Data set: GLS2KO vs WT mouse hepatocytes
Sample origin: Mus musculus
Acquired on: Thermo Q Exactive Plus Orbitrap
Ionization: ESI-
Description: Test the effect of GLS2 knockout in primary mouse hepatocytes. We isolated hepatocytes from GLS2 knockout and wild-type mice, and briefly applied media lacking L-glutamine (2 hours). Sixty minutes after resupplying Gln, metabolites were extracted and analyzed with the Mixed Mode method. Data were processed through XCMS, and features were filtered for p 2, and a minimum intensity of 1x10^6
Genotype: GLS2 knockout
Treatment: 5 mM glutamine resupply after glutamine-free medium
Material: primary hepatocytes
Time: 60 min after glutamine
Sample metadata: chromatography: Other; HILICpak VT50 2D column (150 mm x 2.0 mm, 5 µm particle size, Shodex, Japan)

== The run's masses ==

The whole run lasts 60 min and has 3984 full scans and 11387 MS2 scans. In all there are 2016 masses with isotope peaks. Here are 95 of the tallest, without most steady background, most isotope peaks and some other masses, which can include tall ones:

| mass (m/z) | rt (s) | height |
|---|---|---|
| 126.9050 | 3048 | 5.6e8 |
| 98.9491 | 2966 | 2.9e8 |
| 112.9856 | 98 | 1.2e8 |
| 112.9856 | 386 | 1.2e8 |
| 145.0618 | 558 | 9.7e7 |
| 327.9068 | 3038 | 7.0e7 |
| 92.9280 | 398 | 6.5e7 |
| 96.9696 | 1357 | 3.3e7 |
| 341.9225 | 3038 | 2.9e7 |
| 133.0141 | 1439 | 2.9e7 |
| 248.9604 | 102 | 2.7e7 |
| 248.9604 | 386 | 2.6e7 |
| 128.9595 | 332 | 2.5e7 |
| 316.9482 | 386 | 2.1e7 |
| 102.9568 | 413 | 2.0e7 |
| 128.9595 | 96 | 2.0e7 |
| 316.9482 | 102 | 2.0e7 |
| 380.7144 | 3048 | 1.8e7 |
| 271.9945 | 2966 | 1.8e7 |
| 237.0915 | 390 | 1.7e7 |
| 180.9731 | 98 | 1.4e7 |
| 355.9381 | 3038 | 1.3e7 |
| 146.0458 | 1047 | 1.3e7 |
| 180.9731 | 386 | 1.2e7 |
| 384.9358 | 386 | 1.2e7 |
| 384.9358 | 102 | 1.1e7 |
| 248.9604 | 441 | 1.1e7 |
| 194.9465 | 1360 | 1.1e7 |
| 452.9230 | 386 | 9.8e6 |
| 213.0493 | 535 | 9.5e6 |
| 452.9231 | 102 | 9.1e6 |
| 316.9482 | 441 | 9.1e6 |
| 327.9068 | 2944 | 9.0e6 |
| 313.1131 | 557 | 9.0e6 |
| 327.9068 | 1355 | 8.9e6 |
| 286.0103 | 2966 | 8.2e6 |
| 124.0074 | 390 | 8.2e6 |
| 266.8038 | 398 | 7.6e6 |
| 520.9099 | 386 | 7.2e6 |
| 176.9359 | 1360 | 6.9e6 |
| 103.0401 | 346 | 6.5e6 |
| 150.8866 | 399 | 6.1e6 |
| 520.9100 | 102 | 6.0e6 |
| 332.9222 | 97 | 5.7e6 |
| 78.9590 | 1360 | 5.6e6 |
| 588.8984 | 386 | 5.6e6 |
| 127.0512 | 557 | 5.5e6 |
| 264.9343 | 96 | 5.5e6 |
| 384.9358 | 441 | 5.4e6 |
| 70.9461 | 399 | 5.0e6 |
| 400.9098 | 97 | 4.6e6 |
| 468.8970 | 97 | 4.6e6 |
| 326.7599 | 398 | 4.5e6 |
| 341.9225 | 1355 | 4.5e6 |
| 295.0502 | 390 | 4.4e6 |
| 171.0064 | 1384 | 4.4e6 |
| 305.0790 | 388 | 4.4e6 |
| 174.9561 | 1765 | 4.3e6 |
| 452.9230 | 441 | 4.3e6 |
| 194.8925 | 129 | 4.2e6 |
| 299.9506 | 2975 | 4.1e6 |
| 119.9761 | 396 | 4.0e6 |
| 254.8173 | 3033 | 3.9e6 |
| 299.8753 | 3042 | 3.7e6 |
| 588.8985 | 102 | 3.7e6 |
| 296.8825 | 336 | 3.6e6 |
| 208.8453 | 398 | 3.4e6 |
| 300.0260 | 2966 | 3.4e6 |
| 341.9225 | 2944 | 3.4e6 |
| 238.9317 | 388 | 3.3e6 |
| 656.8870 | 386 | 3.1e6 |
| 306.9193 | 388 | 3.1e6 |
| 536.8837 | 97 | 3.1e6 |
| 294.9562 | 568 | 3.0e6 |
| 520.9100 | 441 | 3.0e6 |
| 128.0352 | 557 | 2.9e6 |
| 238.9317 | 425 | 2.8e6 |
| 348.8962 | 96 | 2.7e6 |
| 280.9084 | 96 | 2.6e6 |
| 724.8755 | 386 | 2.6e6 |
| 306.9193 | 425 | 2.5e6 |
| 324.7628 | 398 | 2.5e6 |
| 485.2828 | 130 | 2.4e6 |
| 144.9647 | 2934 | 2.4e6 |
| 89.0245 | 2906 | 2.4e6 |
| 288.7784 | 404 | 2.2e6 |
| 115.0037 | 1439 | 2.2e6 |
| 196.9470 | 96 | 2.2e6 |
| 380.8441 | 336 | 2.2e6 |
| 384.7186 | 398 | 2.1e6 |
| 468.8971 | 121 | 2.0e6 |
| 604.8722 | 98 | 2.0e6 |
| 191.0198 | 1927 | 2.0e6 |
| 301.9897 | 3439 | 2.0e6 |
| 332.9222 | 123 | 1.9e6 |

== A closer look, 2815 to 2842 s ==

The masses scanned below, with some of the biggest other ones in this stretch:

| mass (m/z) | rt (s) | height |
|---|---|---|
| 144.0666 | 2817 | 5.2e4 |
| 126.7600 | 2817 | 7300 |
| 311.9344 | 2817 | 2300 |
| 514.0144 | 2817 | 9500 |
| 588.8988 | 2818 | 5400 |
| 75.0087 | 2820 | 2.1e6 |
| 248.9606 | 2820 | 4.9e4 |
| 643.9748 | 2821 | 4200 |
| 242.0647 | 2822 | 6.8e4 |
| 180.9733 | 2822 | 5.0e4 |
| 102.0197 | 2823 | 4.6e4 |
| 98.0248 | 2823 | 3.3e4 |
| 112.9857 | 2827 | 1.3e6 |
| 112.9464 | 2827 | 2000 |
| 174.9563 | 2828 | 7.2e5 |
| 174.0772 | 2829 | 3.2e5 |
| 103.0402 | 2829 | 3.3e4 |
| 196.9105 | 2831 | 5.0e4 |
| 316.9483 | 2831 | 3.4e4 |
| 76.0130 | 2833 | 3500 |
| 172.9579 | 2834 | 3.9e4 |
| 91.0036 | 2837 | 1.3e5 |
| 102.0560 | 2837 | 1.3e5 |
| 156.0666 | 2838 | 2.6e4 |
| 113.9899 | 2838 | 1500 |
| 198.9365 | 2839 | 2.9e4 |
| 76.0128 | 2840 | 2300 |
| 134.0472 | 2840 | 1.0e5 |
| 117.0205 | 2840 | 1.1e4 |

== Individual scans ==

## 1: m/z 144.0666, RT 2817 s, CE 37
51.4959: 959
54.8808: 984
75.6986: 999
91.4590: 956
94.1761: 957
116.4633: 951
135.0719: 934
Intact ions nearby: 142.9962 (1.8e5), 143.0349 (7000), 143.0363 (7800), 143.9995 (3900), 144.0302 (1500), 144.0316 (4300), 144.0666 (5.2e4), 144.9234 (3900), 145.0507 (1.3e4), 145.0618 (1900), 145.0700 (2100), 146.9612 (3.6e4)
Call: Ion formula C6H10NO3-; adduct and structure open. This scan alone may not settle the call. Some main peaks are unassigned, so the spectrum may be mixed.

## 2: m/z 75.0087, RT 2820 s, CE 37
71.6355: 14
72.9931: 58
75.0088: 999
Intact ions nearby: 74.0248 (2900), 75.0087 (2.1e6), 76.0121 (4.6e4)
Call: Ion formula C2H3O3-; adduct and structure open. May be an in-source fragment.

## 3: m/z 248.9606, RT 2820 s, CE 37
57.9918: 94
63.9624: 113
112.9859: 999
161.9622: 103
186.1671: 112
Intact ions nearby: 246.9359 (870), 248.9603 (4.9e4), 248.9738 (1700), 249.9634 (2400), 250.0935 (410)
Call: Reads as inorganic or metal-containing ion.

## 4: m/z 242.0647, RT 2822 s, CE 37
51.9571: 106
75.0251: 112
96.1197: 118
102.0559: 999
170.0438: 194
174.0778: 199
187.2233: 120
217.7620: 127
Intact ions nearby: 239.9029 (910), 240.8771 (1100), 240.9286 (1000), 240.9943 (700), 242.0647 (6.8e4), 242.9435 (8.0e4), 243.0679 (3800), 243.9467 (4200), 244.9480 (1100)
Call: Likely formula C7H13NO4 ([M-H+HCOONa]-, ion C8H13NNaO6-). Another ion of the same compound would help confirm this.
Peak formulas, by exact mass:
- 174.0778: C7H12NO4- (CHNaO2 lost)
- 170.0438: C5H9NNaO4- (C3H4O2 lost)
- 102.0559: C4H8NO2-

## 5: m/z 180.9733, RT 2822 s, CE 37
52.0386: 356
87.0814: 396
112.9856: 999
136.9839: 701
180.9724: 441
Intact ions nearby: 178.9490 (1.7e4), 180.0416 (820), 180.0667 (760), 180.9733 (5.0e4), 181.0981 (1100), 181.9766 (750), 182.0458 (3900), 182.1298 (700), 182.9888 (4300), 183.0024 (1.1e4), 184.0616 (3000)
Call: Likely Trifluoroacetic acid, O=C(O)C(F)(F)F (C2HF3O2, [M-H+HCOONa]-). Another ion of the same compound would help confirm this.
Peak formulas, by exact mass:
- 180.9724: precursor
- 136.9839: C2HF3NaO2- (CO2 lost)
- 112.9856: C2F3O2- (CHNaO2 lost)

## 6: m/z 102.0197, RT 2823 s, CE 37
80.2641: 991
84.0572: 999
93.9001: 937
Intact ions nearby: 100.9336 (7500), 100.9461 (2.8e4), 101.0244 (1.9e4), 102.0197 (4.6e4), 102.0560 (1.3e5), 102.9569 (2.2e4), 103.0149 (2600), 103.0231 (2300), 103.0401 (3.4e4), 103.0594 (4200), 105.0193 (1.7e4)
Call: Ion formula C3H4NO3-; adduct and structure open. This scan alone may not settle the call. Some main peaks are unassigned, so the spectrum may be mixed. The spectrum may be mixed.

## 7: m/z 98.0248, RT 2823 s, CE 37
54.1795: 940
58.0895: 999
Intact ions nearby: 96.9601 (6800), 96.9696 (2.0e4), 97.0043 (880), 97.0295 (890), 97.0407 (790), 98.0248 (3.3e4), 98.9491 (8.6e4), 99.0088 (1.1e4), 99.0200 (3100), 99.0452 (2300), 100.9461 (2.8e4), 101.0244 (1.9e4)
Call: Best ion formula, uncertain: C4H4NO2-. Another ion of the same compound would help confirm this. Some main peaks are unassigned, so the spectrum may be mixed.

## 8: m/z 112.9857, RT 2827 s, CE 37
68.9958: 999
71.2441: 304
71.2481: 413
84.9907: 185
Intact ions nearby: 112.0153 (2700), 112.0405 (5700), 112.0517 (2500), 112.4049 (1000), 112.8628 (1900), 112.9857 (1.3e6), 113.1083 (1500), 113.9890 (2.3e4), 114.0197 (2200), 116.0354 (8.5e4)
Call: [M-H]- of C2HF3O2; a weak lead is Trifluoroacetic acid, O=C(O)C(F)(F)F or something close to it.
Possible structures for C2HF3O2 [M-H]- (probability):
- Trifluoroacetic acid, O=C(O)C(F)(F)F 48%
- other 52%
Peak formulas, by exact mass:
- 84.9907: CF3O- (CO lost)
- 68.9958: CF3- (CO2 lost)

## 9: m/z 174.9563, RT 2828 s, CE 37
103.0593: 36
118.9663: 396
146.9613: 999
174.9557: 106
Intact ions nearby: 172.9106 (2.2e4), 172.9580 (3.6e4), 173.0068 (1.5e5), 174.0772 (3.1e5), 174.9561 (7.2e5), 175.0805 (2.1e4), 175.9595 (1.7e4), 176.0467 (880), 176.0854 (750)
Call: Reads as inorganic or metal-containing ion.

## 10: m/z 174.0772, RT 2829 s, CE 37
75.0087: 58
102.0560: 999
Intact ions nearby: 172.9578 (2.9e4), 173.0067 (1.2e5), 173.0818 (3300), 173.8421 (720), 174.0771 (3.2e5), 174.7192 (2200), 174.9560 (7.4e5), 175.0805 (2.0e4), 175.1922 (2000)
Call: Likely formula C7H13NO4 ([M-H]-, ion C7H12NO4-).
Peak formulas, by exact mass:
- 102.0560: C4H8NO2- (C3H4O2 lost)
- 75.0087: C2H3O3- (C5H9NO lost)

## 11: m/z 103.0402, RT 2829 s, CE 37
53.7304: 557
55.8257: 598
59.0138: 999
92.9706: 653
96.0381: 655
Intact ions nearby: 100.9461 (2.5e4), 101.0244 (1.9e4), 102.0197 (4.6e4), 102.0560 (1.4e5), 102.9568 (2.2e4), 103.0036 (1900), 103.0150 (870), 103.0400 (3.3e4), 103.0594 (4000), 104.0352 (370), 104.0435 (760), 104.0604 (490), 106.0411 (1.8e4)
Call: Ion formula C4H7O3-; adduct and structure open. Some main peaks are unassigned, so the spectrum may be mixed.

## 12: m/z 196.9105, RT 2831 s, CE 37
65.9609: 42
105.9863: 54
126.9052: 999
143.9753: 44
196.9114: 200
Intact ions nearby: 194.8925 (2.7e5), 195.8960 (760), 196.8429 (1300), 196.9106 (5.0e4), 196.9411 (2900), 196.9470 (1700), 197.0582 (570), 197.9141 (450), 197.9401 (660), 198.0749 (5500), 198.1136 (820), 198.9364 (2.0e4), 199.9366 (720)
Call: Reads as inorganic or metal-containing ion.

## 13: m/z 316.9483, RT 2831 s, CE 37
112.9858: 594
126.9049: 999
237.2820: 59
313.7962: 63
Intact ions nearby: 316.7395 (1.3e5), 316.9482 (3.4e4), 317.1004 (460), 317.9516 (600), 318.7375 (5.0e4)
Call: Reads as inorganic or metal-containing ion. The spectrum may be mixed.

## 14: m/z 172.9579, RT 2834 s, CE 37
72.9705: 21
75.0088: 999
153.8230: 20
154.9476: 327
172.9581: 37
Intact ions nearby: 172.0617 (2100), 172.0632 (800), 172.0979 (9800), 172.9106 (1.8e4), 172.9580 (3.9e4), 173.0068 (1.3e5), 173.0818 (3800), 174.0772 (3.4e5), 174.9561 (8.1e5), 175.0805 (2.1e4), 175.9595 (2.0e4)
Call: Mass differences fit H2O to 154.9476. The spectrum may be mixed.

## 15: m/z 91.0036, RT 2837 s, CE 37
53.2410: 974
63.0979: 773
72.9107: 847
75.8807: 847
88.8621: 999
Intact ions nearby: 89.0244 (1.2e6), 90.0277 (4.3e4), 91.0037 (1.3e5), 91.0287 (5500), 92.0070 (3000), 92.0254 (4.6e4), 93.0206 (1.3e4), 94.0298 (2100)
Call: Best ion formula, uncertain: C2H3O4-. This scan alone may not settle the call. Some main peaks are unassigned, so the spectrum may be mixed.

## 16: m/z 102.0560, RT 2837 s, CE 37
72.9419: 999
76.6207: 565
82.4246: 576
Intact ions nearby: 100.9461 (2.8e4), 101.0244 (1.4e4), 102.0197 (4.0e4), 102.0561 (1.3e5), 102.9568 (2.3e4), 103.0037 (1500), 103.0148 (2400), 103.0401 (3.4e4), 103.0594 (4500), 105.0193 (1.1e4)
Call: Ion formula C4H8NO2-; adduct and structure open. This scan alone may not settle the call. Some main peaks are unassigned, so the spectrum may be mixed.

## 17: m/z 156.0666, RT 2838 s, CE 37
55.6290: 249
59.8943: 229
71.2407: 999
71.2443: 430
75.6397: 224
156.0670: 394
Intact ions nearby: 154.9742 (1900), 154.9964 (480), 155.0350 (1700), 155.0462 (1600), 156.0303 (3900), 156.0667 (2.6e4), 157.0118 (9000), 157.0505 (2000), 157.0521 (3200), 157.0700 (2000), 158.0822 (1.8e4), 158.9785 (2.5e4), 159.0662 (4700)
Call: Ion formula C7H10NO3-; adduct and structure open. Another ion of the same compound would help confirm this. Some main peaks are unassigned, so the spectrum may be mixed.

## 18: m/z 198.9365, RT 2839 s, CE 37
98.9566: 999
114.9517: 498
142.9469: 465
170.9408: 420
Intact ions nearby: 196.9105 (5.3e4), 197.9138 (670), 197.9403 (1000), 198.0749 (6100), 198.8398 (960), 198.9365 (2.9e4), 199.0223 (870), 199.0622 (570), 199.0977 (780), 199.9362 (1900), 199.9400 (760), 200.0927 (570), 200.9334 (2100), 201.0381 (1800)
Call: Reads as inorganic or metal-containing ion.

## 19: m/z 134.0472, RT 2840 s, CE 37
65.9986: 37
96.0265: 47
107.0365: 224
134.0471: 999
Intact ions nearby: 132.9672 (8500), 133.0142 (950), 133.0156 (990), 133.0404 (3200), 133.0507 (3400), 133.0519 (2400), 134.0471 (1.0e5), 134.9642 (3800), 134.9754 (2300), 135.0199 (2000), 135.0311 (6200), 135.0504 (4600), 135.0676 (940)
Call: Likely formula C5H5N5 ([M-H]-, ion C5H4N5-).
Possible structures for C5H5N5 [M-H]- (probability):
- Adenine, Nc1nc[nH]c2ncnc1-2 48%
- other 52%
Peak formulas, by exact mass:
- 134.0471: precursor
- 107.0365: C4H3N4- (HCN lost)

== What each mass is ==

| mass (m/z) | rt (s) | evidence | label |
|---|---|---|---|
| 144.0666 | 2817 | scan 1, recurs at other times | probably C6H10NO3- (the spectrum may be mixed) (perhaps background, or a peak's tail) |
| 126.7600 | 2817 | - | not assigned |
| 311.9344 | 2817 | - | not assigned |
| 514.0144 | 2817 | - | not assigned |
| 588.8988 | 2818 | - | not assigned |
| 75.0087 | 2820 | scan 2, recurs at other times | probably C2H3O3- (perhaps background, or a peak's tail) |
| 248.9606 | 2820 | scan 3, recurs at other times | probably an inorganic or metal-containing ion (perhaps background, or a peak's tail) |
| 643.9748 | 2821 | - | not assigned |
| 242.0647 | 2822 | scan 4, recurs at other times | probably C7H13NO4 [M-H+HCOONa]- (perhaps background, or a peak's tail) |
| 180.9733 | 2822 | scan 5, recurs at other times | likely Trifluoroacetic acid, C2HF3O2 [M-H+HCOONa]-, usually a lab contaminant (perhaps background, or a peak's tail) |
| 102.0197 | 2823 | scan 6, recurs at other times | probably C3H4NO3- (the spectrum may be mixed) (perhaps background, or a peak's tail) |
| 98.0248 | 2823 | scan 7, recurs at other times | tentatively C4H4NO2- (the spectrum may be mixed) (perhaps background, or a peak's tail) |
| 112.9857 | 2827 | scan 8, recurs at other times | tentatively Trifluoroacetic acid or an isomer, C2HF3O2 [M-H]-, usually a lab contaminant (perhaps background, or a peak's tail) |
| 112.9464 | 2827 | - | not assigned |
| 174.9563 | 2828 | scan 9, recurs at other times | probably an inorganic or metal-containing ion (perhaps background, or a peak's tail) |
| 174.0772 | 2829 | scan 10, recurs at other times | probably C7H13NO4 [M-H]- (perhaps background, or a peak's tail) |
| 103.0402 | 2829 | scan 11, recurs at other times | probably C4H7O3- (the spectrum may be mixed) (perhaps background, or a peak's tail) |
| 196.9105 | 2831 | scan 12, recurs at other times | probably an inorganic or metal-containing ion (perhaps background, or a peak's tail) |
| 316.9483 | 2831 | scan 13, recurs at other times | probably an inorganic or metal-containing ion (perhaps background, or a peak's tail) |
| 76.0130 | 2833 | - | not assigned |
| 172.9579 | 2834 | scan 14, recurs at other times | not assigned (perhaps background, or a peak's tail) |
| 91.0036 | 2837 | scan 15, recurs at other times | tentatively C2H3O4- (the spectrum may be mixed) (perhaps background, or a peak's tail) |
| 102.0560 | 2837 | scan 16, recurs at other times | probably C4H8NO2- (the spectrum may be mixed) (perhaps background, or a peak's tail) |
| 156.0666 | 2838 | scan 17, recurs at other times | probably C7H10NO3- (the spectrum may be mixed) (perhaps background, or a peak's tail) |
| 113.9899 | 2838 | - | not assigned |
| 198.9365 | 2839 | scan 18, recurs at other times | probably an inorganic or metal-containing ion (perhaps background, or a peak's tail) |
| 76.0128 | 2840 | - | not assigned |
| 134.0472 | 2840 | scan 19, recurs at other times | probably C5H5N5 [M-H]- (perhaps background, or a peak's tail) |
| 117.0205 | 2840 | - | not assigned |